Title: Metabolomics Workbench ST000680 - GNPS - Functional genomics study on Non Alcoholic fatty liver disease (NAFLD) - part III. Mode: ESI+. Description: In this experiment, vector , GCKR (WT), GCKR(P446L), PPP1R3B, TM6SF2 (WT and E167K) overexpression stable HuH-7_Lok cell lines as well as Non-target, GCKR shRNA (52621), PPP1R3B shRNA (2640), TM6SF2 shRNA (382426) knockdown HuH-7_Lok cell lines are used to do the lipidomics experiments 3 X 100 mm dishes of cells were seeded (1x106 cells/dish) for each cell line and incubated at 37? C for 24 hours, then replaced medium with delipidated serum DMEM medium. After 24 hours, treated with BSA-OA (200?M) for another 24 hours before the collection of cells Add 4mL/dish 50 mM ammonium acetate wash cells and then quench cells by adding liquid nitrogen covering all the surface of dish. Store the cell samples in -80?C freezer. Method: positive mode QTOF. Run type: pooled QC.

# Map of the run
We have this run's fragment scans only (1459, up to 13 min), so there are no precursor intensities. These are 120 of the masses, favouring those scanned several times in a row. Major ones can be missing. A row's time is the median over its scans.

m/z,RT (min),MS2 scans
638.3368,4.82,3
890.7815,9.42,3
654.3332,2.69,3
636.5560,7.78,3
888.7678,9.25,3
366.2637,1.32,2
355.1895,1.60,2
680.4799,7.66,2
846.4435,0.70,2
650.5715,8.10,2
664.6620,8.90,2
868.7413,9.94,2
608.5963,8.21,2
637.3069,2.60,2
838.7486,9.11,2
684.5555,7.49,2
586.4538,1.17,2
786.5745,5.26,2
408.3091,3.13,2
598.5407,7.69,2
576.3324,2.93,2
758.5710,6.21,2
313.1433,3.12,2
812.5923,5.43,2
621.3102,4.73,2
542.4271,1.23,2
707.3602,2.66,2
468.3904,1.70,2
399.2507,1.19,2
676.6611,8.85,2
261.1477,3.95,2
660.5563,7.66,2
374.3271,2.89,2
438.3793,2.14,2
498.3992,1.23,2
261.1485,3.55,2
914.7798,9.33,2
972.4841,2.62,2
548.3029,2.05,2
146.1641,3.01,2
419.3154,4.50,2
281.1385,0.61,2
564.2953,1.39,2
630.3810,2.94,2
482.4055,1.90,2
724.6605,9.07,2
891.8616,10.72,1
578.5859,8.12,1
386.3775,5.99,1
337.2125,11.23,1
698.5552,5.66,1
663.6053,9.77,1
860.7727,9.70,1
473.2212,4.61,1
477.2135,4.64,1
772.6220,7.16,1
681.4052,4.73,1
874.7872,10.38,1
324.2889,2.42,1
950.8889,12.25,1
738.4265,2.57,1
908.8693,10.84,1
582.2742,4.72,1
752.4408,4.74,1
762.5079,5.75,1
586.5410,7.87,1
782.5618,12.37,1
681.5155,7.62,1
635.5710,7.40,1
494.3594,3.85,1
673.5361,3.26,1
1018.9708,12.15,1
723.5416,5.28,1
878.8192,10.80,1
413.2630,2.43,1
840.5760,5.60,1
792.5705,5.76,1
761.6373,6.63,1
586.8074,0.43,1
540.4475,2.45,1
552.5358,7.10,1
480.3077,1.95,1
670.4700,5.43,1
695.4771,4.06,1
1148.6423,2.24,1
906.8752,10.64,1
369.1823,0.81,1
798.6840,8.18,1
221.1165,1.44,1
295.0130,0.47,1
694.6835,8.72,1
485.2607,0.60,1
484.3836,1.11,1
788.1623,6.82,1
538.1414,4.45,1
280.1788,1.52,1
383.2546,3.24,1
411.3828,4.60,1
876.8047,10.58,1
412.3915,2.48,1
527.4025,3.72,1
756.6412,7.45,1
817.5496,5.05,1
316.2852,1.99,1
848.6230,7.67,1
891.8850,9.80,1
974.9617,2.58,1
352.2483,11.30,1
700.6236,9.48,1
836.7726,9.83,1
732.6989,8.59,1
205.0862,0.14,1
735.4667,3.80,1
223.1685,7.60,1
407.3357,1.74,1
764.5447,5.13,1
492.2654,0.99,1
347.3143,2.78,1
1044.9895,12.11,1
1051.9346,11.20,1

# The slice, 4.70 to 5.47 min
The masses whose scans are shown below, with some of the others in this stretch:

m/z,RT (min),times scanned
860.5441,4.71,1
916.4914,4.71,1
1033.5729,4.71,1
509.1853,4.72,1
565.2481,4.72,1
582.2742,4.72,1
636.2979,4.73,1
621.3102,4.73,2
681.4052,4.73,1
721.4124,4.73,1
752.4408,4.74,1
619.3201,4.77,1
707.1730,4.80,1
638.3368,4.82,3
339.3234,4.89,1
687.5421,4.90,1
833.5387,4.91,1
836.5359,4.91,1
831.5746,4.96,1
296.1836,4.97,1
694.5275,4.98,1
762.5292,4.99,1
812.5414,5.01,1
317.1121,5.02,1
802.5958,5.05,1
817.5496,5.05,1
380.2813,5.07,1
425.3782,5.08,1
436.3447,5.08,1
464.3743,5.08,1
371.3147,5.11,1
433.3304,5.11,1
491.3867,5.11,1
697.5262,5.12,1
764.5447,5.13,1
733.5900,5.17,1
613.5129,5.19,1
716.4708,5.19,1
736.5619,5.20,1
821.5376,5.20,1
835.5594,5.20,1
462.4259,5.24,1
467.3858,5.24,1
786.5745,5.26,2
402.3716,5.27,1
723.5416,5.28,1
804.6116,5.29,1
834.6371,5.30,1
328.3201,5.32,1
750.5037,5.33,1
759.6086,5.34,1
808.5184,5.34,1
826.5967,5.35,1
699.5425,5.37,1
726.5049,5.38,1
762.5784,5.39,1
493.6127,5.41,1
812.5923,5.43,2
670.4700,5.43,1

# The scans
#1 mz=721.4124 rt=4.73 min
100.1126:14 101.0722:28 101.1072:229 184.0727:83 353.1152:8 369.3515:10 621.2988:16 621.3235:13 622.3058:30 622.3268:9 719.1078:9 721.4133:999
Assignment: Small ions: 101.1072 C5H13N2+, 100.1126 C6H14N+.

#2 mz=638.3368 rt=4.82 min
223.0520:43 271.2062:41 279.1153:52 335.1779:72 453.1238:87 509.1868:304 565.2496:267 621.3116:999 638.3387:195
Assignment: Ion formula probably C33H54NO7P2+. Confidence 0.59.
Structure candidates for C33H50O7P2 [M+NH4]+, most likely first:
  39% CC(C)(C)c1ccc(OP2OCC3(CO2)COP(=O)(Oc2ccc(C(C)(C)C)cc2C(C)(C)C)OC3)c(C(C)(C)C)c1
  61% something else
Annotated peaks:
  638.3387 C33H54NO7P2+ precursor
  621.3116 C33H51O7P2+ (loss of NH3)
  565.2496 C29H43O7P2+ (loss of C4H11N)
  509.1868 C25H35O7P2+ (loss of C8H19N)
  453.1238 C21H27O7P2+ (loss of C12H27N)
  271.2062 C19H27O+
  223.0520 C11H12O3P+

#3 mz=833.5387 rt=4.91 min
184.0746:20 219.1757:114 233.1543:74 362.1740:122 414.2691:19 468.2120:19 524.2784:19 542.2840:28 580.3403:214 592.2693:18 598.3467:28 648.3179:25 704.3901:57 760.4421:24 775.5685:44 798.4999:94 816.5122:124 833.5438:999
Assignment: Mass differences fit NH3 to 816.5122, H2O + NH3 to 798.4999.

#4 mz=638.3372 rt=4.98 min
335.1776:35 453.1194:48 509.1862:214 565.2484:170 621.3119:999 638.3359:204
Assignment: Ion formula probably C33H54NO7P2+. Confidence 0.59.
Structure candidates for C33H50O7P2 [M+NH4]+, most likely first:
  39% CC(C)(C)c1ccc(OP2OCC3(CO2)COP(=O)(Oc2ccc(C(C)(C)C)cc2C(C)(C)C)OC3)c(C(C)(C)C)c1
  61% something else
Annotated peaks:
  638.3359 C33H54NO7P2+ precursor
  621.3119 C33H51O7P2+ (loss of NH3)
  565.2484 C29H43O7P2+ (loss of C4H11N)
  509.1862 C25H35O7P2+ (loss of C8H19N)

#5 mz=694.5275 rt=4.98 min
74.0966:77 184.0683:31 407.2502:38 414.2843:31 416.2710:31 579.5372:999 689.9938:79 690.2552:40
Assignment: Likely inorganic or metal-containing ion. Confidence 0.80.

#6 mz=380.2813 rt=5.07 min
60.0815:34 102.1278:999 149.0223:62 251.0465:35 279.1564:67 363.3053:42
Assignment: Formula candidates: C22H38NO4+, score 0.78. Under C22H38NO4+: peaks explained: 149.0223 C8H5O3+, 102.1278 C6H16N+.

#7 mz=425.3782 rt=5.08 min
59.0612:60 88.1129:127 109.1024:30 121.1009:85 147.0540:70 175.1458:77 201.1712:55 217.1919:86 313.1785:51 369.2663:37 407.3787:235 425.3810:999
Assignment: Small ions: 121.1009 C9H13+, 109.1024 C8H13+, 88.1129 C5H14N+, 59.0612 C2H7N2+.

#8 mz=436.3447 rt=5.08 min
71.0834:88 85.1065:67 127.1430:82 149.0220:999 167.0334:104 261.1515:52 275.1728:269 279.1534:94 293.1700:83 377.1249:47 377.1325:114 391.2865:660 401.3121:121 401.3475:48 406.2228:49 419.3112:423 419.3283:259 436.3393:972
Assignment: Ion formula C26H46NO4+; adduct and structure open. A better scan would help confirm this.

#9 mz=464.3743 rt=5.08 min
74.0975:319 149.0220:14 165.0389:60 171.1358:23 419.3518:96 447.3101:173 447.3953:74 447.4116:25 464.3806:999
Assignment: Mass differences fit CH3NO to 419.3518. Small ions: 74.0975 C4H12N+.

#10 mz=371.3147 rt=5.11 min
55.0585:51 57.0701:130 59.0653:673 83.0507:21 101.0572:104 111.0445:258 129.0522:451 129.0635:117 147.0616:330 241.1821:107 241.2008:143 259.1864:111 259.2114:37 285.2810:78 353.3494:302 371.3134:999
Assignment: Ion formula C22H43O4+; adduct and structure open. A better scan would help confirm this.

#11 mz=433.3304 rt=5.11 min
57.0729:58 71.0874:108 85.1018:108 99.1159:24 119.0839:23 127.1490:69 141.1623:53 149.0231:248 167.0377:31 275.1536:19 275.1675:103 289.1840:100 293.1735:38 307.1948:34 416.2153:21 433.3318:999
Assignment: Ion formula C27H45O4+; adduct and structure open. A better scan would help confirm this.

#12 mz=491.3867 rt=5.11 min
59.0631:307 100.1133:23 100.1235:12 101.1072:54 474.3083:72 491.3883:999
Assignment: Small ions: 101.1072 C5H13N2+, 100.1133 C6H14N+.

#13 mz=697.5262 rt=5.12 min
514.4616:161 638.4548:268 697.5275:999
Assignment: Likely the lipid SM 32:1;O2 (C37H75N2O6P, [M+Na]+). Confidence 0.87.
Annotated peaks:
  697.5275 C37H75N2NaO6P+ precursor
  638.4548 C34H66NNaO6P+ (loss of C3H9N)

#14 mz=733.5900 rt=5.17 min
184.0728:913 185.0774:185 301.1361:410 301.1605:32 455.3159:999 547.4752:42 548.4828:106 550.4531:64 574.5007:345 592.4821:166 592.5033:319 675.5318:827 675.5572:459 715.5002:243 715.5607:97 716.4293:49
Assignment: Formula candidates: C40H82N2O7P+, score 0.08.

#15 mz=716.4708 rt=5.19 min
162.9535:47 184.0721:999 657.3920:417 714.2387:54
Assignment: A weak lead: PC 28:0, C36H72NO8P, [M+K]+. Confidence 0.62.
Annotated peaks:
  657.3920 C33H63KO8P+ (loss of C3H9N)

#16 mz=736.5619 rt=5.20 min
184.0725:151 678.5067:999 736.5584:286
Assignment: Ion formula probably C44H71N7NaO+. A better scan would help confirm this. Confidence 0.79.
Annotated peaks:
  736.5584 C44H71N7NaO+ precursor
  678.5067 C42H65N5NaO+ (loss of C2H6N2)

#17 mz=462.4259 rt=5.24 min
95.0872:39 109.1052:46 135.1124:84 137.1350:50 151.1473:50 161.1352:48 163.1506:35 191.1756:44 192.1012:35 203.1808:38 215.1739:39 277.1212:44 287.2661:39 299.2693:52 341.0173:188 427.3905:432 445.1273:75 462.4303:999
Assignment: Mass differences fit H2O + NH3 to 427.3905. Small ions: 135.1124 C5H15N2O2+.

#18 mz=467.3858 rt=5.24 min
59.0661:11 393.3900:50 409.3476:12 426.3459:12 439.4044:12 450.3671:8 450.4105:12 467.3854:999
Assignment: Ion formula probably C30H52NaO2+. This ion alone may not settle the call.

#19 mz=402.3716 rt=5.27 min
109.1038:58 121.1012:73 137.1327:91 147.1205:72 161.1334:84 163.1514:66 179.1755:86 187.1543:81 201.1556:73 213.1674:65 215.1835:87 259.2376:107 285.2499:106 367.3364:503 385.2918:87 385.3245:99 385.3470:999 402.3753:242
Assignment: Formula candidates: C27H48NO+, score 0.57. Top candidate: [M+H]+ of C27H47NO. Under C27H48NO+: fragments: 385.3470 C27H45O+, 367.3364 C27H43+, 161.1334 C12H17+, 137.1327 C10H17+, 121.1012 C9H13+.

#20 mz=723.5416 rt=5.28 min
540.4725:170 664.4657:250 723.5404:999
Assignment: A weak lead: SM 34:2;O2, C39H77N2O6P, [M+Na]+. Confidence 0.56.
Annotated peaks:
  723.5404 C39H77N2NaO6P+ precursor
  664.4657 C36H68NNaO6P+ (loss of C3H9N)

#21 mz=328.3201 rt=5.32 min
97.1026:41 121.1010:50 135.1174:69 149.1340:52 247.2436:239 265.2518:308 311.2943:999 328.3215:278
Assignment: Likely the lipid FA 18:1 ethyl ester (C20H38O2, [M+NH4]+). Confidence 0.72.
Annotated peaks:
  328.3215 C20H42NO2+ precursor
  311.2943 C20H39O2+ (loss of NH3)
  265.2518 C18H33O+
  247.2436 C18H31+
  135.1174 C10H15+
  121.1010 C9H13+

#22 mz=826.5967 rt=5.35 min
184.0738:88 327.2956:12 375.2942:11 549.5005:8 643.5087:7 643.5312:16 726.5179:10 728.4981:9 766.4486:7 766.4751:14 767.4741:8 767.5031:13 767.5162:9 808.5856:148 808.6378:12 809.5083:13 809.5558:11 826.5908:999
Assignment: A weak lead: PC 38:4;O, C46H84NO9P, [M+H]+. A better scan would help confirm this. Confidence 0.63.
Annotated peaks:
  826.5908 C46H85NO9P+ precursor
  808.5856 C46H83NO8P+ (loss of H2O)
  643.5312 C41H71O5+ (loss of C5H14NO4P)
  184.0738 C5H15NO4P+

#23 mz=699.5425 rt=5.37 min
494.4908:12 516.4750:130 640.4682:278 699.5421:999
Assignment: Ion C37H77N2NaO6P+, likely [M+Na]+ of C37H77N2O6P; structure open. Confidence 0.96.
Annotated peaks:
  699.5421 C37H77N2NaO6P+ precursor
  640.4682 C34H68NNaO6P+ (loss of C3H9N)
  494.4908 C32H64NO2+

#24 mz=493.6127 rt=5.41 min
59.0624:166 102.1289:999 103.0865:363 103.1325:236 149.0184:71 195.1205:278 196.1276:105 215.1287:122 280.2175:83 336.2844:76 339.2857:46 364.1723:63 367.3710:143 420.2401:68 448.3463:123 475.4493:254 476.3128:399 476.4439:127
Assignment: Small ions: 103.0865 C4H11N2O+, 102.1289 C6H16N+.

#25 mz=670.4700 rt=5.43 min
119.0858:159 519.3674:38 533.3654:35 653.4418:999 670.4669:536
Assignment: Ion C40H64NO7+, likely [M+NH4]+ of C40H60O7; structure open. Confidence 0.79.
Annotated peaks:
  670.4669 C40H64NO7+ precursor
  653.4418 C40H61O7+ (loss of NH3)
  119.0858 C9H11+

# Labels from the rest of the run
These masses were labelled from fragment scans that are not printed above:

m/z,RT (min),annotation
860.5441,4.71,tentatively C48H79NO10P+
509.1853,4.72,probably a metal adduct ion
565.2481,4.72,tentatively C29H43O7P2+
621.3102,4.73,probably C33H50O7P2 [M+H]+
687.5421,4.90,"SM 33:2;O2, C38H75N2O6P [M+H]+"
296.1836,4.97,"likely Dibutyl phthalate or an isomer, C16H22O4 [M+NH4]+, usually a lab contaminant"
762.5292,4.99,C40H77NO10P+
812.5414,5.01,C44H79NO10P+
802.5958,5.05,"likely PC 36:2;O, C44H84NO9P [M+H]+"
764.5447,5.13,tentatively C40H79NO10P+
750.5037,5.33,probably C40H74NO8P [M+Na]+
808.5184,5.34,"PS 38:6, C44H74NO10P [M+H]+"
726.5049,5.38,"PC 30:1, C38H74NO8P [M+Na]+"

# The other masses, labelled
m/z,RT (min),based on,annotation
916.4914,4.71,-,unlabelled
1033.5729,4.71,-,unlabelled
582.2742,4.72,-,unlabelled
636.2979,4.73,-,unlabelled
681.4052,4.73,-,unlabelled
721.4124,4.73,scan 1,unlabelled
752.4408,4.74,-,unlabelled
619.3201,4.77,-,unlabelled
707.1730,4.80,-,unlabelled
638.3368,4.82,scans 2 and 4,tentatively C33H54NO7P2+
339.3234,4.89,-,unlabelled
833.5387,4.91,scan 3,unlabelled
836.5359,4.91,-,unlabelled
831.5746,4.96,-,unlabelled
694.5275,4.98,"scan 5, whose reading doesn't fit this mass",unlabelled
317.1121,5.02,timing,"probably [M+K]+ of the molecule that gives 296.1836 (likely Dibutyl phthalate or an isomer), usually a lab contaminant"
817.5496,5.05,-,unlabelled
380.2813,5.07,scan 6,unlabelled
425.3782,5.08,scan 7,unlabelled
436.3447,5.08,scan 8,probably C26H46NO4+
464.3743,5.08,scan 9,unlabelled
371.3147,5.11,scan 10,probably C22H43O4+
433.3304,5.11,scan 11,probably C27H45O4+
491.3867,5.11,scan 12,unlabelled
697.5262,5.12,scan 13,"likely SM 32:1;O2, C37H75N2O6P [M+Na]+"
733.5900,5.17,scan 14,unlabelled
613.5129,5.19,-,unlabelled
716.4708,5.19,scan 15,"tentatively PC 28:0, C36H72NO8P [M+K]+"
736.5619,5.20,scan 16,tentatively C44H71N7NaO+
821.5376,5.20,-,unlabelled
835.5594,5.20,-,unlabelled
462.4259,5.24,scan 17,unlabelled
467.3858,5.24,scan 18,tentatively C30H52NaO2+
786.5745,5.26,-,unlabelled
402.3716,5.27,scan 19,unlabelled
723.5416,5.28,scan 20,"tentatively SM 34:2;O2, C39H77N2O6P [M+Na]+"
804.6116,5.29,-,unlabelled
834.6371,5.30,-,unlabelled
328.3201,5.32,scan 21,"likely FA 18:1 ethyl ester, C20H38O2 [M+NH4]+"
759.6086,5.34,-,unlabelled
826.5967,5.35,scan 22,"tentatively PC 38:4;O, C46H84NO9P [M+H]+"
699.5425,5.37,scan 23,probably C37H77N2O6P [M+Na]+
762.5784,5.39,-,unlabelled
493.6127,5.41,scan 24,unlabelled
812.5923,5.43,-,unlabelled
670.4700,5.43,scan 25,probably C40H60O7 [M+NH4]+

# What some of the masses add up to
- At 4.97 min, 2 masses probably come from one molecule, likely Dibutyl phthalate or an isomer (C16H22O4), usually a lab contaminant: 296.1836 [M+NH4]+ and 317.1121 [M+K]+.